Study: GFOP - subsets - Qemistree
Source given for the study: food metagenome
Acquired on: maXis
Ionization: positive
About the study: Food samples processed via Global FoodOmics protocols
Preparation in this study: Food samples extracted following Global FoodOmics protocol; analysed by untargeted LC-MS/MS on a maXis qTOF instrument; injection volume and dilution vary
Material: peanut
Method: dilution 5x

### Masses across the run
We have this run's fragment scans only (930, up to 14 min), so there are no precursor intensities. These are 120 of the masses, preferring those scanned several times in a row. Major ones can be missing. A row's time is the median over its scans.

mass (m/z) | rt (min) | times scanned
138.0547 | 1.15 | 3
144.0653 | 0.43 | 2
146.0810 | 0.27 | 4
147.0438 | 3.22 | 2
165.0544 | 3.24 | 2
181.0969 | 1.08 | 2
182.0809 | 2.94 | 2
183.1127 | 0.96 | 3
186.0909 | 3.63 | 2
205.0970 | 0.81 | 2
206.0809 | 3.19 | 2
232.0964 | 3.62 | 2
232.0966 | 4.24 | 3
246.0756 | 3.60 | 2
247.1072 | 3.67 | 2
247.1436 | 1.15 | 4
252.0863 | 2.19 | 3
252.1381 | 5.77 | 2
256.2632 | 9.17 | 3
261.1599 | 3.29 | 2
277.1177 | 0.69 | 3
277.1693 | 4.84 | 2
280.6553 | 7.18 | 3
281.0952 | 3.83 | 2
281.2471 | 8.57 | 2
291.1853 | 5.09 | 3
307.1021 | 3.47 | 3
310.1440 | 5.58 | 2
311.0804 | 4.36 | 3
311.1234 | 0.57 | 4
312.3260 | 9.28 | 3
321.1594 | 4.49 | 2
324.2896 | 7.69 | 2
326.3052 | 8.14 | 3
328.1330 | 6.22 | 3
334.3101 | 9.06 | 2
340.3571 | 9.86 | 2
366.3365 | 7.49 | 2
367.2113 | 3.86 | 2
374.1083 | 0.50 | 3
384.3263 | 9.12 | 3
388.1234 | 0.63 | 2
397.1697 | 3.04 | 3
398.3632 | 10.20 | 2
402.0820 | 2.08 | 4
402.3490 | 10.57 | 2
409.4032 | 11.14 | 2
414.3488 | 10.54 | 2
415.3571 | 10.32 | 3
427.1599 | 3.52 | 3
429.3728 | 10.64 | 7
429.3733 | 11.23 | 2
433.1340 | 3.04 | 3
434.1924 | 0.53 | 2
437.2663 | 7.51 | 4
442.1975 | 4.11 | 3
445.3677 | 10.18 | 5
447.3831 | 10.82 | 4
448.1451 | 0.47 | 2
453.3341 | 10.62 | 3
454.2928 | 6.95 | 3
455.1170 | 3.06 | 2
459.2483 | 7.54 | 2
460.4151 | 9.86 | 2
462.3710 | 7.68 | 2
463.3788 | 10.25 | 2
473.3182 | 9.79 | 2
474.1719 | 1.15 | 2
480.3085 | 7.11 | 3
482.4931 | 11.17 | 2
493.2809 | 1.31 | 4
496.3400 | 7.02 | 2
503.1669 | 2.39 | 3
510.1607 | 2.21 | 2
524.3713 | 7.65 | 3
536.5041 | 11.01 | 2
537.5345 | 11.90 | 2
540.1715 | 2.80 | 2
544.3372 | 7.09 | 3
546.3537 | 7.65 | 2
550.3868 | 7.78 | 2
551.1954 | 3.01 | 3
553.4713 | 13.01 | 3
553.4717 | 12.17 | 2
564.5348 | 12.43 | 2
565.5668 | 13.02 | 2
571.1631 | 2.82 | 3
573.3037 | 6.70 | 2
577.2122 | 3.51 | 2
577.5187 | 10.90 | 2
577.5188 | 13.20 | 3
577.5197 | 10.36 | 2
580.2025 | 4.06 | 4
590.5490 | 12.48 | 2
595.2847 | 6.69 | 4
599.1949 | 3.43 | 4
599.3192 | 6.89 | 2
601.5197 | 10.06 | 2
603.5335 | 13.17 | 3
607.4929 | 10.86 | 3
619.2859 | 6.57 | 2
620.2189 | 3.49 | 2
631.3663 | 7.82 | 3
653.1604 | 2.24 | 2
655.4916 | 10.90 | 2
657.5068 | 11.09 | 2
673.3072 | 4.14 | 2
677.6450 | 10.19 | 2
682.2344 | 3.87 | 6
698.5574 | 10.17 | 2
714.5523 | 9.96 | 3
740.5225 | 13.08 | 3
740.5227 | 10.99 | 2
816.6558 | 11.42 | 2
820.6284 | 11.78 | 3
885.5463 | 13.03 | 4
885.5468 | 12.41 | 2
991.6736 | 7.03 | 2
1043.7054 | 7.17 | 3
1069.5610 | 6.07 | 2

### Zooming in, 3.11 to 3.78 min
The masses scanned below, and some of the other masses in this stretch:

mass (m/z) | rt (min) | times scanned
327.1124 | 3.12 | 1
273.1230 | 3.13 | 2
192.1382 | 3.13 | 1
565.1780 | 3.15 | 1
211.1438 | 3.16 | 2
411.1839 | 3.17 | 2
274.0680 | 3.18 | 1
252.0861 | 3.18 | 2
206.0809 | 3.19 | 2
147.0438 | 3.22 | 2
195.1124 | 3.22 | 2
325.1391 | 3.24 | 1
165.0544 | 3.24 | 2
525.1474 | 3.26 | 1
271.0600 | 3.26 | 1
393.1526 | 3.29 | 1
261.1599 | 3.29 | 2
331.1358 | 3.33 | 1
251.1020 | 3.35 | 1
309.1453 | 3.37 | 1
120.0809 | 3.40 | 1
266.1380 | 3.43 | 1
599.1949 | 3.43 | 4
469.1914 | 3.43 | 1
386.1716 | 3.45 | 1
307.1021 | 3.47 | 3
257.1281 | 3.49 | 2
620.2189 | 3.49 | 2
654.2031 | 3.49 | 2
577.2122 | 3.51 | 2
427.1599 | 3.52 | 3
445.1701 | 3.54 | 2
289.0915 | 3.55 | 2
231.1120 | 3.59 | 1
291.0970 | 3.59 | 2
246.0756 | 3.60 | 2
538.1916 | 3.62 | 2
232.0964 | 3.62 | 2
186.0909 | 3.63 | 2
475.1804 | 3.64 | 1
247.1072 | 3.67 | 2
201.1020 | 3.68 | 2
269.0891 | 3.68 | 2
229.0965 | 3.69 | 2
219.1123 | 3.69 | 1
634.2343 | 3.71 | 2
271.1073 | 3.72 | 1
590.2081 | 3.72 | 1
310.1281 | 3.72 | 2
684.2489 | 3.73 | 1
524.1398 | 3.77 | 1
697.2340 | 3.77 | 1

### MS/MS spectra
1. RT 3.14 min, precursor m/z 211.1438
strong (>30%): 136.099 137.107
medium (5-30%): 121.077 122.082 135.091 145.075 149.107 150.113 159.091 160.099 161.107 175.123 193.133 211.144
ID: Likely formula C11H18N2O2 ([M+H]+, ion C11H19N2O2+). Likely class: Diazines.
Peak assignments: 211.144: C11H19N2O2+ (precursor); 193.133: C11H17N2O+; 175.123: C11H15N2+; 161.107: C10H13N2+; 160.099: C10H12N2+•; 159.091: C10H11N2+; 149.107: C9H13N2+; 137.107: C8H13N2+; 136.099: C8H12N2+•; 135.091: C8H11N2+; 121.077: C7H9N2+

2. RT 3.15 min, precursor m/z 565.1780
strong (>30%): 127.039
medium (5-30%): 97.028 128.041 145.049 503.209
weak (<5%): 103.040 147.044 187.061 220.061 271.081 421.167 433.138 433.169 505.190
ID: Likely formula C23H32O16 ([M+H]+, ion C23H33O16+).
Chance of each structure for C23H32O16 [M+H]+: Cc1occc(=O)c1OC1OC(COC(=O)CC(C)(O)CC(=O)O)C(O)C(O)C1OC1OCC(O)(CO)C1O (44%); something else (56%)
Peak assignments: 187.061: C8H11O5+; 145.049: C6H9O4+; 127.039: C6H7O3+; 97.028: C5H5O2+

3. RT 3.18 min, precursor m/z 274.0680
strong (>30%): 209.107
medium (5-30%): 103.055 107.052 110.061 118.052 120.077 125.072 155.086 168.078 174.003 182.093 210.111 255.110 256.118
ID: Best ion formula, uncertain: C12H13NNaO5+. Another ion of the same compound would help confirm this. Much of the strong signal is not assigned to this ion.

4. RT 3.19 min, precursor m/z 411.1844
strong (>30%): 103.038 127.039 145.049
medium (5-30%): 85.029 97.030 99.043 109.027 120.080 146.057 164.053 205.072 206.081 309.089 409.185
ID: Low-mass fragments fit 127.039 C6H7O3+, 120.080 C8H10N+, 85.029 C4H5O2+. No formula scored well. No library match.

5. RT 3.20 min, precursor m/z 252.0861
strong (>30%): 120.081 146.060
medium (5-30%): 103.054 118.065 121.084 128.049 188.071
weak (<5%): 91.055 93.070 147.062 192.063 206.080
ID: [M+H]+ of C12H13NO5; best candidate, uncertain: n-carboxyacetyl-d-phenylalanine, O=C(O)CC(=O)NC(Cc1ccccc1)C(=O)O.
Chance of each structure for C12H13NO5 [M+H]+: n-carboxyacetyl-d-phenylalanine, O=C(O)CC(=O)NC(Cc1ccccc1)C(=O)O (52%); something else (48%)
Peak assignments: 206.080: C11H12NO3+; 188.071: C11H10NO2+; 146.060: C9H8NO+; 128.049: C9H6N+; 120.081: C8H10N+; 118.065: C8H8N+; 103.054: C8H7+

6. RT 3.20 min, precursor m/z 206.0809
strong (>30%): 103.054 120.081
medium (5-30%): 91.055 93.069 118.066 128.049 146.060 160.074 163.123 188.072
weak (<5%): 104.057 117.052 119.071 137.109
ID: Composition C11H12NO3+; not identified further.
Chance of each structure for C11H11NO3 [M+H]+: 3-(2,3-dihydroindol-1-yl)-3-oxopropanoic acid, O=C(O)CC(=O)N1CCc2ccccc21 (12%); O=C(O)CC(=O)NC=Cc1ccccc1 (in silico) (3%); something else (85%)
Peak assignments: 146.060: C9H8NO+; 128.049: C9H6N+; 120.081: C8H10N+; 118.066: C8H8N+; 103.054: C8H7+; 91.055: C7H7+

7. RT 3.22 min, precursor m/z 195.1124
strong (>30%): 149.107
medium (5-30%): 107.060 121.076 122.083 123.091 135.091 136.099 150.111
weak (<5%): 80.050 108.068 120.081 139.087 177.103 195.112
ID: Likely formula C10H14N2O2 ([M+H]+, ion C10H15N2O2+). Likely class: Diazines.
Chance of each structure for C10H14N2O2 [M+H]+: 4-(5,6-dimethylpyrazin-2-yl)butanoic acid, Cc1ncc(CCCC(=O)O)nc1C (10%); Cc1cnc(C)c(CCCC(=O)O)n1 (in silico) (7%); Cc1cnc(CCCC(=O)O)c(C)n1 (in silico) (4%); something else (79%)
Peak assignments: 195.112: C10H15N2O2+ (precursor); 149.107: C9H13N2+; 139.087: C7H11N2O+; 135.091: C8H11N2+; 123.091: C7H11N2+; 122.083: C7H10N2+•; 121.076: C7H9N2+; 107.060: C6H7N2+

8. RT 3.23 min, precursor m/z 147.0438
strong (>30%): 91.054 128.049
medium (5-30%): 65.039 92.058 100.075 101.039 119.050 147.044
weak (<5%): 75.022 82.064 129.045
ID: Composition C9H7O2+; not identified further.
Peak assignments: 147.044: C9H7O2+ (precursor); 119.050: C8H7O+; 101.039: C8H5+; 91.054: C7H7+; 65.039: C5H5+

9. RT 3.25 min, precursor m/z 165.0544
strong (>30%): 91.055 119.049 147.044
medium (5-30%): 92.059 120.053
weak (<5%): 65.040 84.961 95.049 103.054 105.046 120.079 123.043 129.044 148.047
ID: Composition C9H9O3+; not identified further. Likely class: Cinnamic acids and derivatives.
Peak assignments: 147.044: C9H7O2+; 119.049: C8H7O+; 103.054: C8H7+; 91.055: C7H7+

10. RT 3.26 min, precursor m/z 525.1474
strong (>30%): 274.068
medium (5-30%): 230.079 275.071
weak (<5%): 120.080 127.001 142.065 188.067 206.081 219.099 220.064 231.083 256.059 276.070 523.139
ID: Appears at about the same time as scan 5, and together they fit one molecule, C12H13NO5, as [M+H]+ there and [2M+Na]+ here. The ion is then C24H26N2NaO10+.
Peak assignments: 274.068: C12H13NNaO5+; 230.079: C11H13NNaO3+; 206.081: C11H12NO3+

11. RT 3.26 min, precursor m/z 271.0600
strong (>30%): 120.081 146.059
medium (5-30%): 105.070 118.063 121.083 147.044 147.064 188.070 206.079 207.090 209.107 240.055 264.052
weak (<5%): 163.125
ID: Low-mass fragments fit 120.081 C8H10N+. Possible markers: 120.081 (phenylalanine immonium). No formula scored well. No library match.

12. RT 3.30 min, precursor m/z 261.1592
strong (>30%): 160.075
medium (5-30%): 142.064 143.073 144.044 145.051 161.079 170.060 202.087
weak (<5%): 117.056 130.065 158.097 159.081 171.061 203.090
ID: Precursor loses C3H9N to 202.087. Ranked ion formulas (unconfirmed): C15H21N2O2+ 0.55. The first would be C15H20N2O2 as [M+H]+. Under C15H21N2O2+: assigned product ions: 202.087 C12H12NO2+, 160.075 C10H10NO+, 144.044 C9H6NO+. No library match.

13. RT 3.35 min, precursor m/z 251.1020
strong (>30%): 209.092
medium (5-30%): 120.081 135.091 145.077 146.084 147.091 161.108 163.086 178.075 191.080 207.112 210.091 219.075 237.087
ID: Likely formula C12H14N2O4 ([M+H]+, ion C12H15N2O4+).
Chance of each structure for C12H14N2O4 [M+H]+: COC(=O)c1cc(N2CCCC2C(=O)O)ccn1 (17%); COC(=O)c1ccc(N2CCCC2C(=O)O)cn1 (in silico) (13%); something else (70%)
Peak assignments: 237.087: C11H13N2O4+; 209.092: C10H13N2O3+; 163.086: C9H11N2O+; 161.108: C10H13N2+; 147.091: C9H11N2+; 145.077: C9H9N2+; 135.091: C8H11N2+; 120.081: C8H10N+

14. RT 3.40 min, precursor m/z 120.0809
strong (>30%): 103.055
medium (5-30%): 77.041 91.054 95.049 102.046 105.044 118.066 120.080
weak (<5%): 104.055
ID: Composition C8H10N+; not identified further.
Peak assignments: 120.080: C8H10N+ (precursor); 103.055: C8H7+; 102.046: C8H6+•; 91.054: C7H7+

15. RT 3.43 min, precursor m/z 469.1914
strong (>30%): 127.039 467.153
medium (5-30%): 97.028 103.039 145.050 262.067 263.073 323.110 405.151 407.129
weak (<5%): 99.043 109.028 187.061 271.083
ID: Low-mass fragments fit 103.039 C4H7O3+, 97.028 C5H5O2+. No formula scored well. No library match.

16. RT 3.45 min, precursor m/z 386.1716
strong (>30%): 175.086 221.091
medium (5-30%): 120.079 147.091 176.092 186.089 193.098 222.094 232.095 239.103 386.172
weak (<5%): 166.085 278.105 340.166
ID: Likely formula C20H23N3O5 ([M+H]+, ion C20H24N3O5+).
Peak assignments: 386.172: C20H24N3O5+ (precursor); 239.103: C11H15N2O4+; 221.091: C11H13N2O3+; 175.086: C10H11N2O+; 147.091: C9H11N2+

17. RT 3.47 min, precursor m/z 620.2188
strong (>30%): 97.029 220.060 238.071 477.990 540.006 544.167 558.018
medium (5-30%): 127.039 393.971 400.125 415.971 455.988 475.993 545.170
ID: Best ion formula, uncertain: C26H38NO16+.
Peak assignments: 544.167: C23H30NO14+; 400.125: C17H22NO10+; 238.071: C11H12NO5+; 220.060: C11H10NO4+; 127.039: C6H7O3+; 97.029: C5H5O2+

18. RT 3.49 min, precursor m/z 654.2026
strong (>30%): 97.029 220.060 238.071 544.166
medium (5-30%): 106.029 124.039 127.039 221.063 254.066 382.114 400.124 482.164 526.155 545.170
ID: Best ion formula, uncertain: C29H36NO16+.
Peak assignments: 544.166: C23H30NO14+; 526.155: C23H28NO13+; 482.164: C22H28NO11+; 400.124: C17H22NO10+; 382.114: C17H20NO9+; 254.066: C11H12NO6+; 238.071: C11H12NO5+; 220.060: C11H10NO4+; 127.039: C6H7O3+; 124.039: C6H6NO2+; 106.029: C6H4NO+; 97.029: C5H5O2+

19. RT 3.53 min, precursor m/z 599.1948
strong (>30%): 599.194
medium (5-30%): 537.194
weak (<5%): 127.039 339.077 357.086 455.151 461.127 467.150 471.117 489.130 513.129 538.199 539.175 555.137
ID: Likely formula C25H36O15 ([M+Na]+, ion C25H36NaO15+).
Chance of each structure for C25H36O15 [M+Na]+: CC(O)(CC(=O)O)CC(=O)OCC1OC(OCCc2ccc(O)cc2)C(OC2OCC(O)(CO)C2O)C(O)C1O (21%); something else (79%)
Peak assignments: 599.194: C25H36NaO15+ (precursor); 539.175: C23H32NaO13+; 537.194: C24H34NaO12+; 461.127: C17H26NaO13+; 455.151: C19H28NaO11+; 339.077: C8H19O14+; 127.039: C6H7O3+

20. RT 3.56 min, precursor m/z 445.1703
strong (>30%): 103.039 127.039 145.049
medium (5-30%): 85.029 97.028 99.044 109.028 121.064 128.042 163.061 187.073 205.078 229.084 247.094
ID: Likely formula C20H28O11 ([M+H]+, ion C20H29O11+). Likely class: Saccharolipids.
Chance of each structure for C20H28O11 [M+H]+: CC(O)(CC(=O)O)CC(=O)OCC1OC(OCCc2ccc(O)cc2)C(O)C(O)C1O (in silico) (21%); CC(O)(CC(=O)O)CC(=O)OCC1OC(Oc2ccc(CCO)cc2)C(O)C(O)C1O (4%); something else (75%)
Peak assignments: 145.049: C6H9O4+; 127.039: C6H7O3+; 121.064: C8H9O+; 109.028: C6H5O2+; 103.039: C4H7O3+; 99.044: C5H7O2+; 97.028: C5H5O2+; 85.029: C4H5O2+

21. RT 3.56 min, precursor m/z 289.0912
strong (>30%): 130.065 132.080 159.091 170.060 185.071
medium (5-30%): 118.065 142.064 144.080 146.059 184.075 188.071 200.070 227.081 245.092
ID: Likely calcium adduct ion: CaC7H20N3O5Na+.

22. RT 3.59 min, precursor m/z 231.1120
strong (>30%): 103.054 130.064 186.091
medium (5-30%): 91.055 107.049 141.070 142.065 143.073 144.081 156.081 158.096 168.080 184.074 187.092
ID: Best ion formula, uncertain: C13H15N2O2+.
Peak assignments: 186.091: C12H12NO+; 168.080: C12H10N+; 158.096: C11H12N+; 156.081: C11H10N+; 144.081: C10H10N+; 143.073: C10H9N+•; 142.065: C10H8N+; 141.070: C11H9+; 107.049: C7H7O+; 103.054: C8H7+; 91.055: C7H7+

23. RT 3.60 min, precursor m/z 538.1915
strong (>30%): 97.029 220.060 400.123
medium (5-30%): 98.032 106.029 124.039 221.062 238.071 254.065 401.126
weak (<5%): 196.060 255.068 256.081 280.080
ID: Tentatively O=C(OCC1(O)COC(OC2C(Oc3ccc(CCO)cc3)OC(CO)C(O)C2O)C1O)c1cccnc1 or a related isomer (C25H31NO12, [M+H]+). Likely class: Organooxygen compounds.
Peak assignments: 400.123: C17H22NO10+; 254.065: C11H12NO6+; 238.071: C11H12NO5+; 220.060: C11H10NO4+; 124.039: C6H6NO2+; 106.029: C6H4NO+; 97.029: C5H5O2+

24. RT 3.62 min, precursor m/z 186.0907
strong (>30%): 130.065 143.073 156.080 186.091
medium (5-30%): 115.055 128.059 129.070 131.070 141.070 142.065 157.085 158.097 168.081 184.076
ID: Composition C12H12NO+; not identified further.
Peak assignments: 186.091: C12H12NO+ (precursor); 168.081: C12H10N+; 158.097: C11H12N+; 156.080: C11H10N+; 143.073: C10H9N+•; 142.065: C10H8N+; 141.070: C11H9+; 130.065: C9H8N+; 129.070: C10H9+; 115.055: C9H7+

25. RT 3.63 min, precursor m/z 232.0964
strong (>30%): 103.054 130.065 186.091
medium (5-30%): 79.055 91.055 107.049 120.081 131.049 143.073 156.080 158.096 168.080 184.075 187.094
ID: Likely formula C13H13NO3 ([M+H]+, ion C13H14NO3+). Likely class: Carboxylic acids and derivatives.
Chance of each structure for C13H13NO3 [M+H]+: 2-(furan-2-ylamino)-3-phenylpropanoic acid, O=C(O)C(Cc1ccccc1)Nc1ccco1 (14%); O=C(O)C(Cc1ccccc1)N1CC=CC1=O (in silico) (14%); 2-(but-3-ynoylamino)-3-phenylpropanoic acid, C#CCC(=O)NC(Cc1ccccc1)C(=O)O (3%); something else (69%)
Peak assignments: 186.091: C12H12NO+; 184.075: C12H10NO+; 168.080: C12H10N+; 158.096: C11H12N+; 143.073: C10H9N+•; 131.049: C9H7O+; 130.065: C9H8N+; 120.081: C8H10N+; 107.049: C7H7O+; 103.054: C8H7+; 91.055: C7H7+; 79.055: C6H7+

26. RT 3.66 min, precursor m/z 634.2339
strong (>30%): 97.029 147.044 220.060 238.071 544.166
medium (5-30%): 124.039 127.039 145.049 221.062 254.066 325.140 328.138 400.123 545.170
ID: Low-mass fragments fit 97.029 C5H5O2+. No formula scored well. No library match.

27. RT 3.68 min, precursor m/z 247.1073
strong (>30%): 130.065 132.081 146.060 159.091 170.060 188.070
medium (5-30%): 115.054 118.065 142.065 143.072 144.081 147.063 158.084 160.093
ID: Level 2: N-Acetyltryptophan | C13H14N2O3 | [M+H]+ | CC(O)=NC(Cc1c[nH]c2ccccc12)C(=O)O No standard was run, so an isomer is possible. Compound class: Organic acids and derivatives / Carboxylic acids and derivatives.
Peak assignments: 188.070: C11H10NO2+ (piece *C(Cc1c[nH]c2ccccc12)C(=O)O); 170.060: C11H8NO+; 159.091: C10H11N2+ tryptophan immonium; 146.060: C9H8NO+; 144.081: C10H10N+; 142.065: C10H8N+; 132.081: C9H10N+ (piece *Cc1c[nH]c2ccccc12); 130.065: C9H8N+ indolylmethyl (quinolinium); 118.065: C8H8N+ (piece *c1c[nH]c2ccccc12); 115.054: C9H7+

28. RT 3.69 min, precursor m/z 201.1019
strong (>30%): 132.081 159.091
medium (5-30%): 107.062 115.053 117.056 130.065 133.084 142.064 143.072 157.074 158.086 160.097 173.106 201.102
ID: Composition C12H13N2O+; not identified further. Likely class: Indoles and derivatives.
Chance of each structure for C12H12N2O [M+H]+: CC1=NCC(c2c[nH]c3ccccc23)O1 (in silico) (7%); CC(=O)N1C=c2cccc3c2=C(CN3)C1 (5%); something else (88%)
Peak assignments: 201.102: C12H13N2O+ (precursor); 159.091: C10H11N2+; 142.064: C10H8N+; 132.081: C9H10N+; 130.065: C9H8N+; 117.056: C8H7N+•; 115.053: C9H7+

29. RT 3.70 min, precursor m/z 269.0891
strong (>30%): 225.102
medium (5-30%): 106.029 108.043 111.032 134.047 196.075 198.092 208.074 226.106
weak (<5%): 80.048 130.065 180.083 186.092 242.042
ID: Comes out with scan 27, and together they fit one molecule, C13H14N2O3, as [M+H]+ there and [M+Na]+ here. The ion is then C13H14N2NaO3+.

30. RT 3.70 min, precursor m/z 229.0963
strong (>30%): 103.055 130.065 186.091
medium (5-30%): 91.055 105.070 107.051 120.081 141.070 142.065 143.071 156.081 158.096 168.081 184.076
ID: Best ion formula, uncertain: C13H13N2O2+. Another ion of the same compound would help confirm this.
Peak assignments: 186.091: C12H12NO+; 184.076: C12H10NO+; 168.081: C12H10N+; 158.096: C11H12N+; 156.081: C11H10N+; 142.065: C10H8N+; 141.070: C11H9+; 130.065: C9H8N+; 120.081: C8H10N+; 105.070: C8H9+; 103.055: C8H7+; 91.055: C7H7+

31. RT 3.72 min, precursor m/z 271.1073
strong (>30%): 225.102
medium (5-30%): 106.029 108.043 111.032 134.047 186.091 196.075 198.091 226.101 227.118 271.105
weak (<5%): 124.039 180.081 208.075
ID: [M+H]+ of C15H14N2O3; best candidate, uncertain: 3-phenyl-2-(pyridine-3-carbonylamino)propanoic acid, O=C(NC(Cc1ccccc1)C(=O)O)c1cccnc1. Likely class: Carboxylic acids and derivatives.
Chance of each structure for C15H14N2O3 [M+H]+: 3-phenyl-2-(pyridine-3-carbonylamino)propanoic acid, O=C(NC(Cc1ccccc1)C(=O)O)c1cccnc1 (69%); something else (31%)
Peak assignments: 271.105: C15H15N2O3+ (precursor); 227.118: C14H15N2O+; 225.102: C14H13N2O+; 198.091: C13H12NO+; 196.075: C13H10NO+; 186.091: C12H12NO+; 180.081: C13H10N+; 134.047: C7H6N2O+•; 106.029: C6H4NO+

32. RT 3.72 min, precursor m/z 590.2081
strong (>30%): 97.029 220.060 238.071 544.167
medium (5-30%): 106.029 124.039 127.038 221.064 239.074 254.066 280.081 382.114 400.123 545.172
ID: Precursor loses C2H6O to 544.167. Ranked ion formulas (unconfirmed): C25H36NO15+ 0.85. The first would be C25H32O15 as [M+NH4]+. Under C25H36NO15+: fragment formulas: 544.167 C23H30NO14+, 400.123 C17H22NO10+, 382.114 C17H20NO9+, 280.081 C13H14NO6+, 254.066 C11H12NO6+, 238.071 C11H12NO5+, 220.060 C11H10NO4+, 127.038 C6H7O3+, 97.029 C5H5O2+. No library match.

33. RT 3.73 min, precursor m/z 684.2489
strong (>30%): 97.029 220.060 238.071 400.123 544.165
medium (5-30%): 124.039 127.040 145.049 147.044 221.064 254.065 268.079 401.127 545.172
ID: Best ion formula, uncertain: C31H42NO16+.
Peak assignments: 544.165: C23H30NO14+; 400.123: C17H22NO10+; 254.065: C11H12NO6+; 238.071: C11H12NO5+; 220.060: C11H10NO4+; 147.044: C9H7O2+; 145.049: C6H9O4+; 124.039: C6H6NO2+; 97.029: C5H5O2+

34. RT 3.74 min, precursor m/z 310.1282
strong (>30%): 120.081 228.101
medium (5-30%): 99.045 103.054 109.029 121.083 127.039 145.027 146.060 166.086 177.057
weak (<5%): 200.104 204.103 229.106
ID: Likely formula C15H19NO6 ([M+H]+, ion C15H20NO6+). Likely class: Carboxylic acids and derivatives.
Chance of each structure for C15H19NO6 [M+H]+: CC(O)(CC(=O)O)CC(=O)NC(Cc1ccccc1)C(=O)O (in silico) (20%); something else (80%)
Peak assignments: 204.103: C12H14NO2+; 166.086: C9H12NO2+; 146.060: C9H8NO+; 127.039: C6H7O3+; 120.081: C8H10N+; 109.029: C6H5O2+; 103.054: C8H7+; 99.045: C5H7O2+

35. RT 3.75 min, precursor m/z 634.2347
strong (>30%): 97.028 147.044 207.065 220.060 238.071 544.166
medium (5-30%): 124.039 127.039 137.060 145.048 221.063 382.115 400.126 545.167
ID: Low-mass fragments fit 127.039 C6H7O3+, 97.028 C5H5O2+. No formula scored well. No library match.

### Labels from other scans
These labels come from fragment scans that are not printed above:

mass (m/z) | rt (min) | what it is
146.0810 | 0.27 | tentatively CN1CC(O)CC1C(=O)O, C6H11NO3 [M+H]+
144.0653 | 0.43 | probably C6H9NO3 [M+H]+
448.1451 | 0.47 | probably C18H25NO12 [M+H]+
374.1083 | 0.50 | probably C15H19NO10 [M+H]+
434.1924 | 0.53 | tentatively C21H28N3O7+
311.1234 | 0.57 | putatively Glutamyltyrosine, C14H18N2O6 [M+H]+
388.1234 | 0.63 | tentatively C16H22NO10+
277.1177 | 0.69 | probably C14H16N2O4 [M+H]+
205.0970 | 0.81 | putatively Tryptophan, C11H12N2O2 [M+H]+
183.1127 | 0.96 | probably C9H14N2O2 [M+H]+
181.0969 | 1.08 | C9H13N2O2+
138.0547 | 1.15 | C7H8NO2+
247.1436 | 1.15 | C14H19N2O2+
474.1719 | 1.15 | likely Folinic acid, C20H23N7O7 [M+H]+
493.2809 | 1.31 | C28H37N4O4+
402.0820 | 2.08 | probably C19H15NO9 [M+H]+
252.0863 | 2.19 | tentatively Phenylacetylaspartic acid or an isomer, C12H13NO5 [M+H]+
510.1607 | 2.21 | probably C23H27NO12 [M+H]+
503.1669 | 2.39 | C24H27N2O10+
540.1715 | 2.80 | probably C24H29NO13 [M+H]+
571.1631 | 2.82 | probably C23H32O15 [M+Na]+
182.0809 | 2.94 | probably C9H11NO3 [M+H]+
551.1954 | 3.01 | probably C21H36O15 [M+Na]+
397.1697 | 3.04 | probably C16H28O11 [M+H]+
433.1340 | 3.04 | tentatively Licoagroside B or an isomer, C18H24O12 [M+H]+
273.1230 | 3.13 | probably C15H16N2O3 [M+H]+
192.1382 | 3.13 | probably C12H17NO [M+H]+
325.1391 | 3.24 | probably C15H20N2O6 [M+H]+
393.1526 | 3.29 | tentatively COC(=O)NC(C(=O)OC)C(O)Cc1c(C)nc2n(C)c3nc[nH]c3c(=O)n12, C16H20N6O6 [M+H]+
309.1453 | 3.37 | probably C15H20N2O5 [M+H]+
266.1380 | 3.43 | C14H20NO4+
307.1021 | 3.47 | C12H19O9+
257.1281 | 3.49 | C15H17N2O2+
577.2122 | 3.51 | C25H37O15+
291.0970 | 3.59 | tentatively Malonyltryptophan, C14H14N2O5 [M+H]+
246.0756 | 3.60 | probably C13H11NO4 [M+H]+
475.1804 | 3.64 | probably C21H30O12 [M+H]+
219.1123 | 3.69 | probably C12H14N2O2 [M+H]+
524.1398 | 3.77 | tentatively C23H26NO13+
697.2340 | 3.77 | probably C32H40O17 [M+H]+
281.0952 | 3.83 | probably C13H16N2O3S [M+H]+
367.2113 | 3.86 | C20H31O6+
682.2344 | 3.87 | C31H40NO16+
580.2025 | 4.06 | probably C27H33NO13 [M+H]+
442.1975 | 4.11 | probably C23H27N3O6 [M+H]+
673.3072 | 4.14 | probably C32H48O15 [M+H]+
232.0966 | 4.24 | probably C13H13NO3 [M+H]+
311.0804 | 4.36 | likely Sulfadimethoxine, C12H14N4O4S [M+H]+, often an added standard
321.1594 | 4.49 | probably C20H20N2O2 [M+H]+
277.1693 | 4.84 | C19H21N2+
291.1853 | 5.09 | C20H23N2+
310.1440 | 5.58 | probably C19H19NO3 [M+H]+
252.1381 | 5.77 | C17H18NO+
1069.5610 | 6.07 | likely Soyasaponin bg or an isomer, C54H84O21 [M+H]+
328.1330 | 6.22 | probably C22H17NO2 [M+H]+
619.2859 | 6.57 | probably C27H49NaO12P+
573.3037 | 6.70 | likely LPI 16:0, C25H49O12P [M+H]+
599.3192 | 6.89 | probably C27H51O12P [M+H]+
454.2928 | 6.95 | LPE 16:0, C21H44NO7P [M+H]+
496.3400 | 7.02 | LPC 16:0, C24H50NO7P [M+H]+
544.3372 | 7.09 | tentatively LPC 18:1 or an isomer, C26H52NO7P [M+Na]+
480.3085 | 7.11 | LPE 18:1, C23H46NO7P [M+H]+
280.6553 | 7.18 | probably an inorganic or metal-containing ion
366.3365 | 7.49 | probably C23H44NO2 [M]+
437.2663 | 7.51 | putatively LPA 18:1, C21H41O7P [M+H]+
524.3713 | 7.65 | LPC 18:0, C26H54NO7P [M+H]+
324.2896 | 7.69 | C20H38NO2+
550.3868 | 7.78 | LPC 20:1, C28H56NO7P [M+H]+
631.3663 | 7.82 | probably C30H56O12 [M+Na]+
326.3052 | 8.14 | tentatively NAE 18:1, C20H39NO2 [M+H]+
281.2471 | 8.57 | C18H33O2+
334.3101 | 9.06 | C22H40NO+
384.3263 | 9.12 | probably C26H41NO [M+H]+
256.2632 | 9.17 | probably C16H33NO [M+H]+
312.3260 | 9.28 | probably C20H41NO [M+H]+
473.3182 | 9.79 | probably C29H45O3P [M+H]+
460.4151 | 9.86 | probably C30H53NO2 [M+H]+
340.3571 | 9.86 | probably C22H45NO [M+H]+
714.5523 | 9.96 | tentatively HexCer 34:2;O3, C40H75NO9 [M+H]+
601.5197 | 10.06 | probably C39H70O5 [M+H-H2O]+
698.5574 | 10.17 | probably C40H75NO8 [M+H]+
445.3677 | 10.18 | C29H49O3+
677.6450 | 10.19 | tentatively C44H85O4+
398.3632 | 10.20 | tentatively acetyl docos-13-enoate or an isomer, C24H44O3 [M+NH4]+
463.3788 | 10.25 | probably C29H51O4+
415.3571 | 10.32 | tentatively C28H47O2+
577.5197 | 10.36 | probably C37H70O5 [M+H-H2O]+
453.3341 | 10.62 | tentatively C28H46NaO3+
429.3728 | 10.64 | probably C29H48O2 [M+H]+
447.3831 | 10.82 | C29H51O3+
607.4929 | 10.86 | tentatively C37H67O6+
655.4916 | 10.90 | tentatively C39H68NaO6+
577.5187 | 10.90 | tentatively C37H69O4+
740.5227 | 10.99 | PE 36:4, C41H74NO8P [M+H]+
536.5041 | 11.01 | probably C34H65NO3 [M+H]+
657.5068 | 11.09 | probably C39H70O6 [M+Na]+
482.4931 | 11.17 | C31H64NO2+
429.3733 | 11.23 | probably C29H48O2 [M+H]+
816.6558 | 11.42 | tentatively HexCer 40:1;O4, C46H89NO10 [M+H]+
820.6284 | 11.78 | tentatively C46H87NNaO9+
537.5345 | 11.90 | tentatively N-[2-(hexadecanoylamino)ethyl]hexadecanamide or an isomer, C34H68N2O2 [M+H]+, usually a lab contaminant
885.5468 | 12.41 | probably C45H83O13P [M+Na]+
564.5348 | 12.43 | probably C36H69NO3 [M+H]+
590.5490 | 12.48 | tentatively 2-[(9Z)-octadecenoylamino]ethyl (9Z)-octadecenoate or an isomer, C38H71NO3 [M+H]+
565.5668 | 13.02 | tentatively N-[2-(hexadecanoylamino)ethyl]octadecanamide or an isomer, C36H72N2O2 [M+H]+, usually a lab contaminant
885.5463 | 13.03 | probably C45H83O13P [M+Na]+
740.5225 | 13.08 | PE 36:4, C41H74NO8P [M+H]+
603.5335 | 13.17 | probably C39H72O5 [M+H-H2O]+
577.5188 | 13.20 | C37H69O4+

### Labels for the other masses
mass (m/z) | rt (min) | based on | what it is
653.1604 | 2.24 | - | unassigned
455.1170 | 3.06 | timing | probably [M+Na]+ of the molecule that gives 433.1340 (tentatively Licoagroside B or an isomer)
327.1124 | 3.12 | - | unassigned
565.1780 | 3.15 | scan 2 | probably C23H32O16 [M+H]+
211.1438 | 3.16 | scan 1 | probably C11H18N2O2 [M+H]+
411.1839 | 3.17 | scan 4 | unassigned
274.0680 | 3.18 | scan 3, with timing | probably [M+Na]+ of the molecule that gives 252.0861 (tentatively n-carboxyacetyl-d-phenylalanine)
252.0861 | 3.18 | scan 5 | tentatively n-carboxyacetyl-d-phenylalanine, C12H13NO5 [M+H]+
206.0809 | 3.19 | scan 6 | C11H12NO3+
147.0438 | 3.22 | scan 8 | C9H7O2+
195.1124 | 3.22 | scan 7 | probably C10H14N2O2 [M+H]+
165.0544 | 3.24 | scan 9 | C9H9O3+
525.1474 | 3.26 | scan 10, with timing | probably [2M+Na]+ of the molecule that gives 252.0861 (tentatively n-carboxyacetyl-d-phenylalanine)
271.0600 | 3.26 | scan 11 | unassigned
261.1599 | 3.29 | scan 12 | unassigned
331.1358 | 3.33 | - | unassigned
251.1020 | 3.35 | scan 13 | probably C12H14N2O4 [M+H]+
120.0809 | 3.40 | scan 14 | C8H10N+
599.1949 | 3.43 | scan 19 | probably C25H36O15 [M+Na]+
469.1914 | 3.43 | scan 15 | unassigned
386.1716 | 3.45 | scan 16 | probably C20H23N3O5 [M+H]+
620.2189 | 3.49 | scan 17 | tentatively C26H38NO16+
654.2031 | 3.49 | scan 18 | tentatively C29H36NO16+
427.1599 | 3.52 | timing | probably [M+H-H2O]+ of the molecule that gives 445.1701 (C20H28O11)
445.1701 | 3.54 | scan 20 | probably C20H28O11 [M+H]+
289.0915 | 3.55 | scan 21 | probably a calcium adduct ion
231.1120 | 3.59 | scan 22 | tentatively C13H15N2O2+
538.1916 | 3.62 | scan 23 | tentatively O=C(OCC1(O)COC(OC2C(Oc3ccc(CCO)cc3)OC(CO)C(O)C2O)C1O)c1cccnc1 or an isomer, C25H31NO12 [M+H]+
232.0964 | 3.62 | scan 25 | probably C13H13NO3 [M+H]+
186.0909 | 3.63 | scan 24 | C12H12NO+
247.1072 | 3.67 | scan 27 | putatively N-Acetyltryptophan, C13H14N2O3 [M+H]+
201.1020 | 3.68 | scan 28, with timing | probably [M+H-H2O]+ of the molecule that gives 219.1123 (C12H14N2O2)
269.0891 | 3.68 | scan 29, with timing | probably [M+Na]+ of the molecule that gives 247.1072 (putatively N-Acetyltryptophan)
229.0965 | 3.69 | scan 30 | tentatively C13H13N2O2+
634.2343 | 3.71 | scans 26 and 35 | unassigned
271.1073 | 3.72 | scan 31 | tentatively 3-phenyl-2-(pyridine-3-carbonylamino)propanoic acid, C15H14N2O3 [M+H]+
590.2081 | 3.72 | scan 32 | unassigned
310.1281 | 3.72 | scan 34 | probably C15H19NO6 [M+H]+
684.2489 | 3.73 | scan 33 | tentatively C31H42NO16+
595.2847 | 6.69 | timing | probably [M+Na]+ of the molecule that gives 573.3037 (likely LPI 16:0)
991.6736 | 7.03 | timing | probably [2M+H]+ of the molecule that gives 496.3400 (LPC 16:0)
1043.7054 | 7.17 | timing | probably [2M+H]+ of the molecule that gives 544.3372 (tentatively LPC 18:1 or an isomer)
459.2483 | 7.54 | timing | probably [M+Na]+ of the molecule that gives 437.2663 (putatively LPA 18:1)
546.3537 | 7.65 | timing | probably [M+Na]+ of the molecule that gives 524.3713 (LPC 18:0)
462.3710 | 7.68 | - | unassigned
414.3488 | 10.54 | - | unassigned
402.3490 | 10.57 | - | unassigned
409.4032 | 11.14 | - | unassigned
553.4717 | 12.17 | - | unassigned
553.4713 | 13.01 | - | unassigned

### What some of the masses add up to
- At 3.04 min, 2 masses probably come from one molecule, tentatively Licoagroside B or an isomer (C18H24O12): 433.1340 [M+H]+ and 455.1170 [M+Na]+.
- At 3.18 min, 3 masses probably come from one molecule, tentatively n-carboxyacetyl-d-phenylalanine (C12H13NO5): 252.0861 [M+H]+, 274.0680 [M+Na]+ and 525.1474 [2M+Na]+.
- At 3.54 min, 2 masses probably come from one molecule, C20H28O11: 445.1701 [M+H]+ and 427.1599 [M+H-H2O]+.
- At 3.67 min, 2 masses probably come from one molecule, putatively N-Acetyltryptophan (C13H14N2O3): 247.1072 [M+H]+ and 269.0891 [M+Na]+.
- At 3.69 min, 2 masses probably come from one molecule, C12H14N2O2: 219.1123 [M+H]+ and 201.1020 [M+H-H2O]+.
- At 6.70 min, 2 masses probably come from one molecule, likely LPI 16:0 (C25H49O12P): 573.3037 [M+H]+ and 595.2847 [M+Na]+.
- At 7.02 min, 2 masses probably come from one molecule, LPC 16:0 (C24H50NO7P): 496.3400 [M+H]+ and 991.6736 [2M+H]+.
- At 7.09 min, 2 masses probably come from one molecule, tentatively LPC 18:1 or an isomer (C26H52NO7P): 544.3372 [M+Na]+ and 1043.7054 [2M+H]+.
- At 7.51 min, 2 masses probably come from one molecule, putatively LPA 18:1 (C21H41O7P): 437.2663 [M+H]+ and 459.2483 [M+Na]+.
- At 7.65 min, 2 masses probably come from one molecule, LPC 18:0 (C26H54NO7P): 524.3713 [M+H]+ and 546.3537 [M+Na]+.